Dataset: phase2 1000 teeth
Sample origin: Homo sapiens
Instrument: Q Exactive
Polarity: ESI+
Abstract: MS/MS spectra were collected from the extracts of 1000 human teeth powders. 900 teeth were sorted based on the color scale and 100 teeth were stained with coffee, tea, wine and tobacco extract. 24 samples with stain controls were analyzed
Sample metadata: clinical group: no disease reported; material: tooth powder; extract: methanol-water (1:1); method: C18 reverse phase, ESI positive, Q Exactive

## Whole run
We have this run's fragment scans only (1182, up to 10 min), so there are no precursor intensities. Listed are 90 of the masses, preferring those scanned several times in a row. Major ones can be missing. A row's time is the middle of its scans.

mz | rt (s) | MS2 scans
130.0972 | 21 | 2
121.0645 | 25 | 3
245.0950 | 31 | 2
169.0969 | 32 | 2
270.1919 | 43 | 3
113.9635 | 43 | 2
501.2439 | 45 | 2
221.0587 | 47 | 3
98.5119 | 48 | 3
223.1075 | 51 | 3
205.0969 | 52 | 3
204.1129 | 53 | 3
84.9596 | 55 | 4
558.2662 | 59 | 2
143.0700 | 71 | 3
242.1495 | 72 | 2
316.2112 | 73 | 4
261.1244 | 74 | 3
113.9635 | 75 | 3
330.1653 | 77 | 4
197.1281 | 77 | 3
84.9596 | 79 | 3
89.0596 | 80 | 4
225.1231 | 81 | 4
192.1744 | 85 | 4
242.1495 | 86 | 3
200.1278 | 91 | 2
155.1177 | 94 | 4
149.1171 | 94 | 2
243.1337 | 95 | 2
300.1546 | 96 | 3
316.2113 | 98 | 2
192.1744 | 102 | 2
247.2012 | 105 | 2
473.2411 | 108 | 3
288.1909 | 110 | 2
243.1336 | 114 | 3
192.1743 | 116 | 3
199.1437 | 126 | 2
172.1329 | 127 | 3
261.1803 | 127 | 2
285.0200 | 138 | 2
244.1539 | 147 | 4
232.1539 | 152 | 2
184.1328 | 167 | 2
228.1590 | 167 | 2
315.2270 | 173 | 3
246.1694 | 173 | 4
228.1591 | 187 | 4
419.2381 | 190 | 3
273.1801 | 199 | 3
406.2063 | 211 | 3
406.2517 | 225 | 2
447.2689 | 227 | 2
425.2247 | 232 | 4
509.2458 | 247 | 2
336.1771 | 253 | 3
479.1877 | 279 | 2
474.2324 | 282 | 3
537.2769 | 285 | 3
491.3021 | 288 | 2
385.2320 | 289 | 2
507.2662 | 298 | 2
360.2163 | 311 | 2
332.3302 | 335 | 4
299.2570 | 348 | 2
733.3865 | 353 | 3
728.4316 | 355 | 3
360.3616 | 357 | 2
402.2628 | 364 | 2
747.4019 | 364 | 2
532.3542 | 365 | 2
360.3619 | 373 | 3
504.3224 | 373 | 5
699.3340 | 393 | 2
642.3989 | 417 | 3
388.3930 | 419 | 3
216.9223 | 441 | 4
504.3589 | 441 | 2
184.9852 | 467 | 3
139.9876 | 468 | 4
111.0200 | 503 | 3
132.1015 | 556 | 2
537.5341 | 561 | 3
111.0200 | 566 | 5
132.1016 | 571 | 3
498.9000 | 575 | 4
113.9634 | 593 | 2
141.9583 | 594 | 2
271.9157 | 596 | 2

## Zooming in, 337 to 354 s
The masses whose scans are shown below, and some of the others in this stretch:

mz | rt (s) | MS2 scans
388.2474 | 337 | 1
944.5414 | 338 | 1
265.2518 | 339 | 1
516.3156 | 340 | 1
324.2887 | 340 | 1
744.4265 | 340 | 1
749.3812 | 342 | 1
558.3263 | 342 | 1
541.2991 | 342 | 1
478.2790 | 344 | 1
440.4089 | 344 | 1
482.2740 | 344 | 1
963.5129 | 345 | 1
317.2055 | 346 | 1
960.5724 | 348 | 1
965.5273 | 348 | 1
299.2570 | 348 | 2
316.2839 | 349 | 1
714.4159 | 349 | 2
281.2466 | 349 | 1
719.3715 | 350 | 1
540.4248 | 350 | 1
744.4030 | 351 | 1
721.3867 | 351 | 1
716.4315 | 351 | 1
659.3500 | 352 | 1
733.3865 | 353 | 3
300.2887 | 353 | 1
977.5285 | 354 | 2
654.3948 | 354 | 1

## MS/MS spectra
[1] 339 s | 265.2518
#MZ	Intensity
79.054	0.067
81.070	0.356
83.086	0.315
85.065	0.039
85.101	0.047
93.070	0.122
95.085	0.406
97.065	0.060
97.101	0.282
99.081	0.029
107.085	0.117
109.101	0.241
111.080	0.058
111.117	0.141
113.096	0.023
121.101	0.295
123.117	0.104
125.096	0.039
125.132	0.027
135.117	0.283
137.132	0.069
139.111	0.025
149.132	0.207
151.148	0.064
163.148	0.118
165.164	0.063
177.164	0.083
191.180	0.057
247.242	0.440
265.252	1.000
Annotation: Composition C18H33O+; not identified further. Estimated probability 1.00. Class: Fatty Acyls.
Peaks: 79.054 C6H7+; 81.070 C6H9+; 83.086 C6H11+; 85.065 C5H9O+; 85.101 C6H13+; 93.070 C7H9+; 95.085 C7H11+; 97.065 C6H9O+; 97.101 C7H13+; 99.081 C6H11O+; 107.085 C8H11+; 109.101 C8H13+; 111.080 C7H11O+; 111.117 C8H15+; 113.096 C7H13O+; 121.101 C9H13+; 123.117 C9H15+; 125.096 C8H13O+; 125.132 C9H17+; 135.117 C10H15+; 137.132 C10H17+; 139.111 C9H15O+; 149.132 C11H17+; 151.148 C11H19+; 163.148 C12H19+; 165.164 C12H21+; 177.164 C13H21+ loss of C5H12O; 191.180 C14H23+ loss of C4H10O; 247.242 C18H31+ loss of H2O; 265.252 precursor

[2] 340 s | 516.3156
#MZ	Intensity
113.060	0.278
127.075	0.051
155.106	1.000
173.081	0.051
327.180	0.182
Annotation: [M+NH4]+ of C26H42O9; best candidate, uncertain: Pseudomonic acid D, CC(=CC(=O)OCCCCC=CCCC(=O)O)CC1OCC(CC2OC2C(C)C(C)O)C(O)C1O. Estimated probability 0.70.
Candidates for C26H42O9 [M+NH4]+, with the chance of each: Pseudomonic acid D, CC(=CC(=O)OCCCCC=CCCC(=O)O)CC1OCC(CC2OC2C(C)C(C)O)C(O)C1O, p=70%; none of these, p=30%
Peaks: 113.060 C6H9O2+; 127.075 C7H11O2+; 155.106 C9H15O2+; 173.081 C8H13O4+; 327.180 C17H27O6+

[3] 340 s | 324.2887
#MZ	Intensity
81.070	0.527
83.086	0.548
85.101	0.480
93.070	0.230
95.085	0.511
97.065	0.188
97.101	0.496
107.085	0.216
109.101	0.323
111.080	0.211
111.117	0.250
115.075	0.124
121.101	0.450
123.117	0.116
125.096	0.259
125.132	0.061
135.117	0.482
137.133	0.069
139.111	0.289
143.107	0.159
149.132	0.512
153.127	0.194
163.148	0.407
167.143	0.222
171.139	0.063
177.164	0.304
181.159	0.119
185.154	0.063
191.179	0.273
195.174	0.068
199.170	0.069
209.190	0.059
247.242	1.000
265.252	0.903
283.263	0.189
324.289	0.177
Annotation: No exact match. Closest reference: FA 18:1 amide ([M+H]+ 282.2791), shifted by +42.0106 (+C2H2O). Ion C20H38NO2+, neutral C20H37NO2. The link is tentative.
Peaks: 81.070 C6H9+; 83.086 C6H11+; 85.101 C6H13+; 93.070 C7H9+; 95.085 C7H11+; 97.065 C6H9O+; 97.101 C7H13+; 107.085 C8H11+; 109.101 C8H13+; 111.080 C7H11O+; 111.117 C8H15+; 121.101 C9H13+; 123.117 C9H15+; 125.096 C8H13O+; 125.132 C9H17+; 135.117 C10H15+; 137.133 C10H17+; 139.111 C9H15O+; 149.132 C11H17+; 153.127 C10H17O+; 163.148 C12H19+; 167.143 C11H19O+; 177.164 C13H21+; 191.179 C14H23+; 195.174 C13H23O+; 247.242 C18H31+ loss of C2H7NO2; 265.252 C18H33O+ loss of C2H5NO; 324.289 precursor

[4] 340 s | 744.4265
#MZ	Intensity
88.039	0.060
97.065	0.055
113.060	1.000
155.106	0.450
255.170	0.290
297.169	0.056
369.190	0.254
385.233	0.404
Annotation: Small ions: 155.106 C9H15O2+, 113.060 C6H9O2+, 97.065 C6H9O+, 88.039 C3H6NO2+.

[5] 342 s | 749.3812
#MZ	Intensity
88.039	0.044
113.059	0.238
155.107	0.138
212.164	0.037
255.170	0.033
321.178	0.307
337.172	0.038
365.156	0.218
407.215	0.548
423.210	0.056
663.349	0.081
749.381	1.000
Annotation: Small ions: 155.107 C9H15O2+, 113.059 C6H9O2+, 88.039 C3H6NO2+.

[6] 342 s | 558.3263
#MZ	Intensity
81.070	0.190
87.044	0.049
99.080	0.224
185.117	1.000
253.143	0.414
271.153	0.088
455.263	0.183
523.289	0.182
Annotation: Ion C28H48NO10+, likely [M+NH4]+ of C28H44O10; structure open. Estimated probability 0.98. Class: Carboxylic acids and derivatives.
Peaks: 81.070 C6H9+; 87.044 C4H7O2+; 99.080 C6H11O+; 185.117 C10H17O3+; 253.143 C14H21O4+; 271.153 C14H23O5+; 455.263 C24H39O8+; 523.289 C28H43O9+ loss of H2O + NH3

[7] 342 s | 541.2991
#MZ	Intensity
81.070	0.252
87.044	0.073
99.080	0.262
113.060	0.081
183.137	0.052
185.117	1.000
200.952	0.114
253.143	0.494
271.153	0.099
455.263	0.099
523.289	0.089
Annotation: Appears at about the same time as scan 6, and together they fit one molecule, C28H44O10, as [M+NH4]+ there and [M+H]+ here. That would make the ion C28H45O10+.
Peaks: 81.070 C6H9+; 87.044 C4H7O2+; 99.080 C6H11O+; 113.060 C6H9O2+; 183.137 C11H19O2+; 185.117 C10H17O3+; 253.143 C14H21O4+; 271.153 C14H23O5+; 455.263 C24H39O8+ loss of C4H6O2; 523.289 C28H43O9+ loss of H2O

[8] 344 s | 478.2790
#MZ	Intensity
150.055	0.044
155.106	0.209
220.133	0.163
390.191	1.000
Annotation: Ion formula probably C26H40NO7+. Estimated probability 0.72.
Peaks: 150.055 C8H8NO2+; 155.106 C9H15O2+; 220.133 C13H18NO2+; 390.191 C21H28NO6+ loss of C5H12O

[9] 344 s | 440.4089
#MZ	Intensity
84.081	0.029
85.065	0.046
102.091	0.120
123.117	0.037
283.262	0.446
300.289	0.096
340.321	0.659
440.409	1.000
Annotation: Ion C27H54NO3+, likely [M+H]+ of C27H53NO3; structure open. Estimated probability 0.97.
Candidates for C27H53NO3 [M+H]+, with the chance of each: CCCCCCCCCCCCCCCC(=O)OCCN1C(C)(C)CC(O)CC1(C)C (in silico), p=20%; none of these, p=80%
Peaks: 84.081 C5H10N+; 85.065 C5H9O+; 102.091 C5H12NO+; 123.117 C9H15+; 283.262 C18H35O2+; 300.289 C18H38NO2+; 340.321 C21H42NO2+; 440.409 precursor

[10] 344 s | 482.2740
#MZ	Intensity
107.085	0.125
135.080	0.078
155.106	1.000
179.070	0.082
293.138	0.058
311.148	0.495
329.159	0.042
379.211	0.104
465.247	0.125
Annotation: Level 4: C25H36O8 | [M+NH4]+.
Peaks: 107.085 C8H11+; 135.080 C9H11O+; 155.106 C9H15O2+; 179.070 C10H11O3+; 293.138 C16H21O5+; 311.148 C16H23O6+; 329.159 C16H25O7+; 379.211 C21H31O6+; 465.247 C25H37O8+ loss of NH3

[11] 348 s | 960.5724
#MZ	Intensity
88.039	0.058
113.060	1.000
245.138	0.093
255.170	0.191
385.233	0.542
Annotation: Small ions: 113.060 C6H9O2+, 88.039 C3H6NO2+.

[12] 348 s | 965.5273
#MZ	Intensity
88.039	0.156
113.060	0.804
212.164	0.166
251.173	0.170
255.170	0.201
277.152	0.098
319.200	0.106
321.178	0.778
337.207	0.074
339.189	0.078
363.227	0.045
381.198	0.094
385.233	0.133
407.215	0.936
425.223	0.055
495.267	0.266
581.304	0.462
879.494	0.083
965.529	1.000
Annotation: Small ions: 113.060 C6H9O2+, 88.039 C3H6NO2+.

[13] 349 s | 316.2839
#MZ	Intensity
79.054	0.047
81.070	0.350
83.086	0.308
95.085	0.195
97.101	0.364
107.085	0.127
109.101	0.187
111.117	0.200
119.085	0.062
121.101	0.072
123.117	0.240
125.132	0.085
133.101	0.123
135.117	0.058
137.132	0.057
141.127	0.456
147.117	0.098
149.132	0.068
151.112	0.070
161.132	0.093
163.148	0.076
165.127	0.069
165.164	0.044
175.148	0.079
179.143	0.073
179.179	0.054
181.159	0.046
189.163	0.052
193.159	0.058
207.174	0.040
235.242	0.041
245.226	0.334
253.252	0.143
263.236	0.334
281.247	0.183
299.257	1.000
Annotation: Composition C18H38NO3+; not identified further. Estimated probability 1.00. Class: Fatty Acyls.
Peaks: 79.054 C6H7+; 81.070 C6H9+; 83.086 C6H11+; 95.085 C7H11+; 97.101 C7H13+; 107.085 C8H11+; 109.101 C8H13+; 111.117 C8H15+; 119.085 C9H11+; 121.101 C9H13+; 123.117 C9H15+; 125.132 C9H17+; 133.101 C10H13+; 135.117 C10H15+; 137.132 C10H17+; 141.127 C9H17O+; 147.117 C11H15+; 149.132 C11H17+; 151.112 C10H15O+; 161.132 C12H17+; 163.148 C12H19+; 165.127 C11H17O+; 165.164 C12H21+; 235.242 C17H31+; 245.226 C18H29+; 253.252 C17H33O+ loss of CH5NO2; 263.236 C18H31O+ loss of 2 H2O + NH3; 281.247 C18H33O2+ loss of H2O + NH3; 299.257 C18H35O3+ loss of NH3

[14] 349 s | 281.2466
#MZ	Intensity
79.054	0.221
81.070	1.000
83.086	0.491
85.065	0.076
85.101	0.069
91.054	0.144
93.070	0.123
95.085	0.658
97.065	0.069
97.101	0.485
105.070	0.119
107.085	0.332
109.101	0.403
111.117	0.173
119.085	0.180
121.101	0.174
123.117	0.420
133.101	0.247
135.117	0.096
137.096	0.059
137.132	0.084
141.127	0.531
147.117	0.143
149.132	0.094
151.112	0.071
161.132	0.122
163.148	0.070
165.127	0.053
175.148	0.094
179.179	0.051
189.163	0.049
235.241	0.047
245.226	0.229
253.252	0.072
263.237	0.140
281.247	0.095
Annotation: Composition C18H33O2+; not identified further. Estimated probability 1.00. Class: Fatty Acyls.
Peaks: 79.054 C6H7+; 81.070 C6H9+; 83.086 C6H11+; 85.065 C5H9O+; 85.101 C6H13+; 91.054 C7H7+; 93.070 C7H9+; 95.085 C7H11+; 97.065 C6H9O+; 97.101 C7H13+; 105.070 C8H9+; 107.085 C8H11+; 109.101 C8H13+; 111.117 C8H15+; 119.085 C9H11+; 121.101 C9H13+; 123.117 C9H15+; 133.101 C10H13+; 135.117 C10H15+; 137.096 C9H13O+; 137.132 C10H17+; 141.127 C9H17O+; 147.117 C11H15+; 149.132 C11H17+; 151.112 C10H15O+; 163.148 C12H19+; 165.127 C11H17O+; 179.179 C13H23+; 235.241 C17H31+ loss of CH2O2; 245.226 C18H29+ loss of 2 H2O; 253.252 C17H33O+ loss of CO; 263.237 C18H31O+ loss of H2O; 281.247 precursor

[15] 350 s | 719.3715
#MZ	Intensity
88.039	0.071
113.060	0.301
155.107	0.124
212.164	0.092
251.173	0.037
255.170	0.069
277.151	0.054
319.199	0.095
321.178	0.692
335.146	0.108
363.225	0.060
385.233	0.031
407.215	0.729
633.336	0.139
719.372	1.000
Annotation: Small ions: 155.107 C9H15O2+, 113.060 C6H9O2+, 88.039 C3H6NO2+.

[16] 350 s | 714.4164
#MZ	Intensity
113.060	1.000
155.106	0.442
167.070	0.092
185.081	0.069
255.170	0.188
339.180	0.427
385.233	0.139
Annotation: Tentative formulas, best first: C35H60N3O12+ 0.23. Small ions: 155.106 C9H15O2+, 113.060 C6H9O2+.

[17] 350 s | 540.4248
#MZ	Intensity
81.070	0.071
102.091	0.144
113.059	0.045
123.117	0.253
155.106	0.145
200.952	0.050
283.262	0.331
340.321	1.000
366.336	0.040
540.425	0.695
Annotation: Composition C31H58NO6+; not identified further. Estimated probability 0.99. Class: Fatty Acyls.
Peaks: 81.070 C6H9+; 102.091 C5H12NO+; 113.059 C6H9O2+; 123.117 C9H15+; 155.106 C9H15O2+; 283.262 C18H35O2+; 340.321 C21H42NO2+; 366.336 C23H44NO2+; 540.425 precursor

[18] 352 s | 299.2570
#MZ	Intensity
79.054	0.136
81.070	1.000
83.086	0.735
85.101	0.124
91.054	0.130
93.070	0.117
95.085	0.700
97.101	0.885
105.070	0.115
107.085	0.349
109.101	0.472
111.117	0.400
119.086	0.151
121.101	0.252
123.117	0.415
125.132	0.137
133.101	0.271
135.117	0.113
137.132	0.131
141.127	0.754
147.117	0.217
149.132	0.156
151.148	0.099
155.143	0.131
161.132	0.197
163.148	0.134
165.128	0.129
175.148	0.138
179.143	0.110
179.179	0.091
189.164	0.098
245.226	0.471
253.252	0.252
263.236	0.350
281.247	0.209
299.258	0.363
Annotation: Composition C18H35O3+; not identified further. Estimated probability 1.00.
Peaks: 79.054 C6H7+; 81.070 C6H9+; 83.086 C6H11+; 85.101 C6H13+; 91.054 C7H7+; 93.070 C7H9+; 95.085 C7H11+; 97.101 C7H13+; 105.070 C8H9+; 107.085 C8H11+; 109.101 C8H13+; 111.117 C8H15+; 119.086 C9H11+; 121.101 C9H13+; 123.117 C9H15+; 125.132 C9H17+; 133.101 C10H13+; 135.117 C10H15+; 137.132 C10H17+; 141.127 C9H17O+; 147.117 C11H15+; 149.132 C11H17+; 151.148 C11H19+; 155.143 C10H19O+; 161.132 C12H17+; 163.148 C12H19+; 179.179 C13H23+; 245.226 C18H29+ loss of 3 H2O; 253.252 C17H33O+ loss of CH2O2; 263.236 C18H31O+ loss of 2 H2O; 281.247 C18H33O2+ loss of H2O; 299.258 precursor

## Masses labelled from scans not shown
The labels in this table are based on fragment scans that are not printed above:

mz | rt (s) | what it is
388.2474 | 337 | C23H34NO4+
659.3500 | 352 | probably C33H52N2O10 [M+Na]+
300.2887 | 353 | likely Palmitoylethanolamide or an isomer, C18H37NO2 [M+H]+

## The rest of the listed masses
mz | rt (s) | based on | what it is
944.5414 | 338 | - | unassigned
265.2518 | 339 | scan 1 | C18H33O+
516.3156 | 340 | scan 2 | tentatively Pseudomonic acid D, C26H42O9 [M+NH4]+
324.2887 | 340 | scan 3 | probably C20H37NO2 [M+H]+
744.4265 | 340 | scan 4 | unassigned
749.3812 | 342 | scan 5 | unassigned
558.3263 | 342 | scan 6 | probably C28H44O10 [M+NH4]+
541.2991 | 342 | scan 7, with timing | probably [M+H]+ of the molecule that gives 558.3263 (C28H44O10)
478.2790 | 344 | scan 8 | tentatively C26H40NO7+
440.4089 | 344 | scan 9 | probably C27H53NO3 [M+H]+
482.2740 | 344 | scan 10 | probably C25H36O8 [M+NH4]+
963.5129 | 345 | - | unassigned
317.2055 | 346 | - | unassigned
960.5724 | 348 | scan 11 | unassigned
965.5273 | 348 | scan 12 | unassigned
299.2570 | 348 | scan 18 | C18H35O3+
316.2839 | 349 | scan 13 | C18H38NO3+
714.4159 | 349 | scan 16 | unassigned
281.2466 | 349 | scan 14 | C18H33O2+
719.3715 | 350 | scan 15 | unassigned
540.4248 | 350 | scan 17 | C31H58NO6+
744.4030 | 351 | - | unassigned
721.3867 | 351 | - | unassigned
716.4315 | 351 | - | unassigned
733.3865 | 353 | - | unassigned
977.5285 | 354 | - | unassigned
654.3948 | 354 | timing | probably [M+NH4]+ of the molecule that gives 659.3500 (C33H52N2O10)

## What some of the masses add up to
- At 342 s, 2 masses probably come from one molecule, C28H44O10: 558.3263 [M+NH4]+ and 541.2991 [M+H]+.
- At 352 s, 2 masses probably come from one molecule, C33H52N2O10: 659.3500 [M+Na]+ and 654.3948 [M+NH4]+.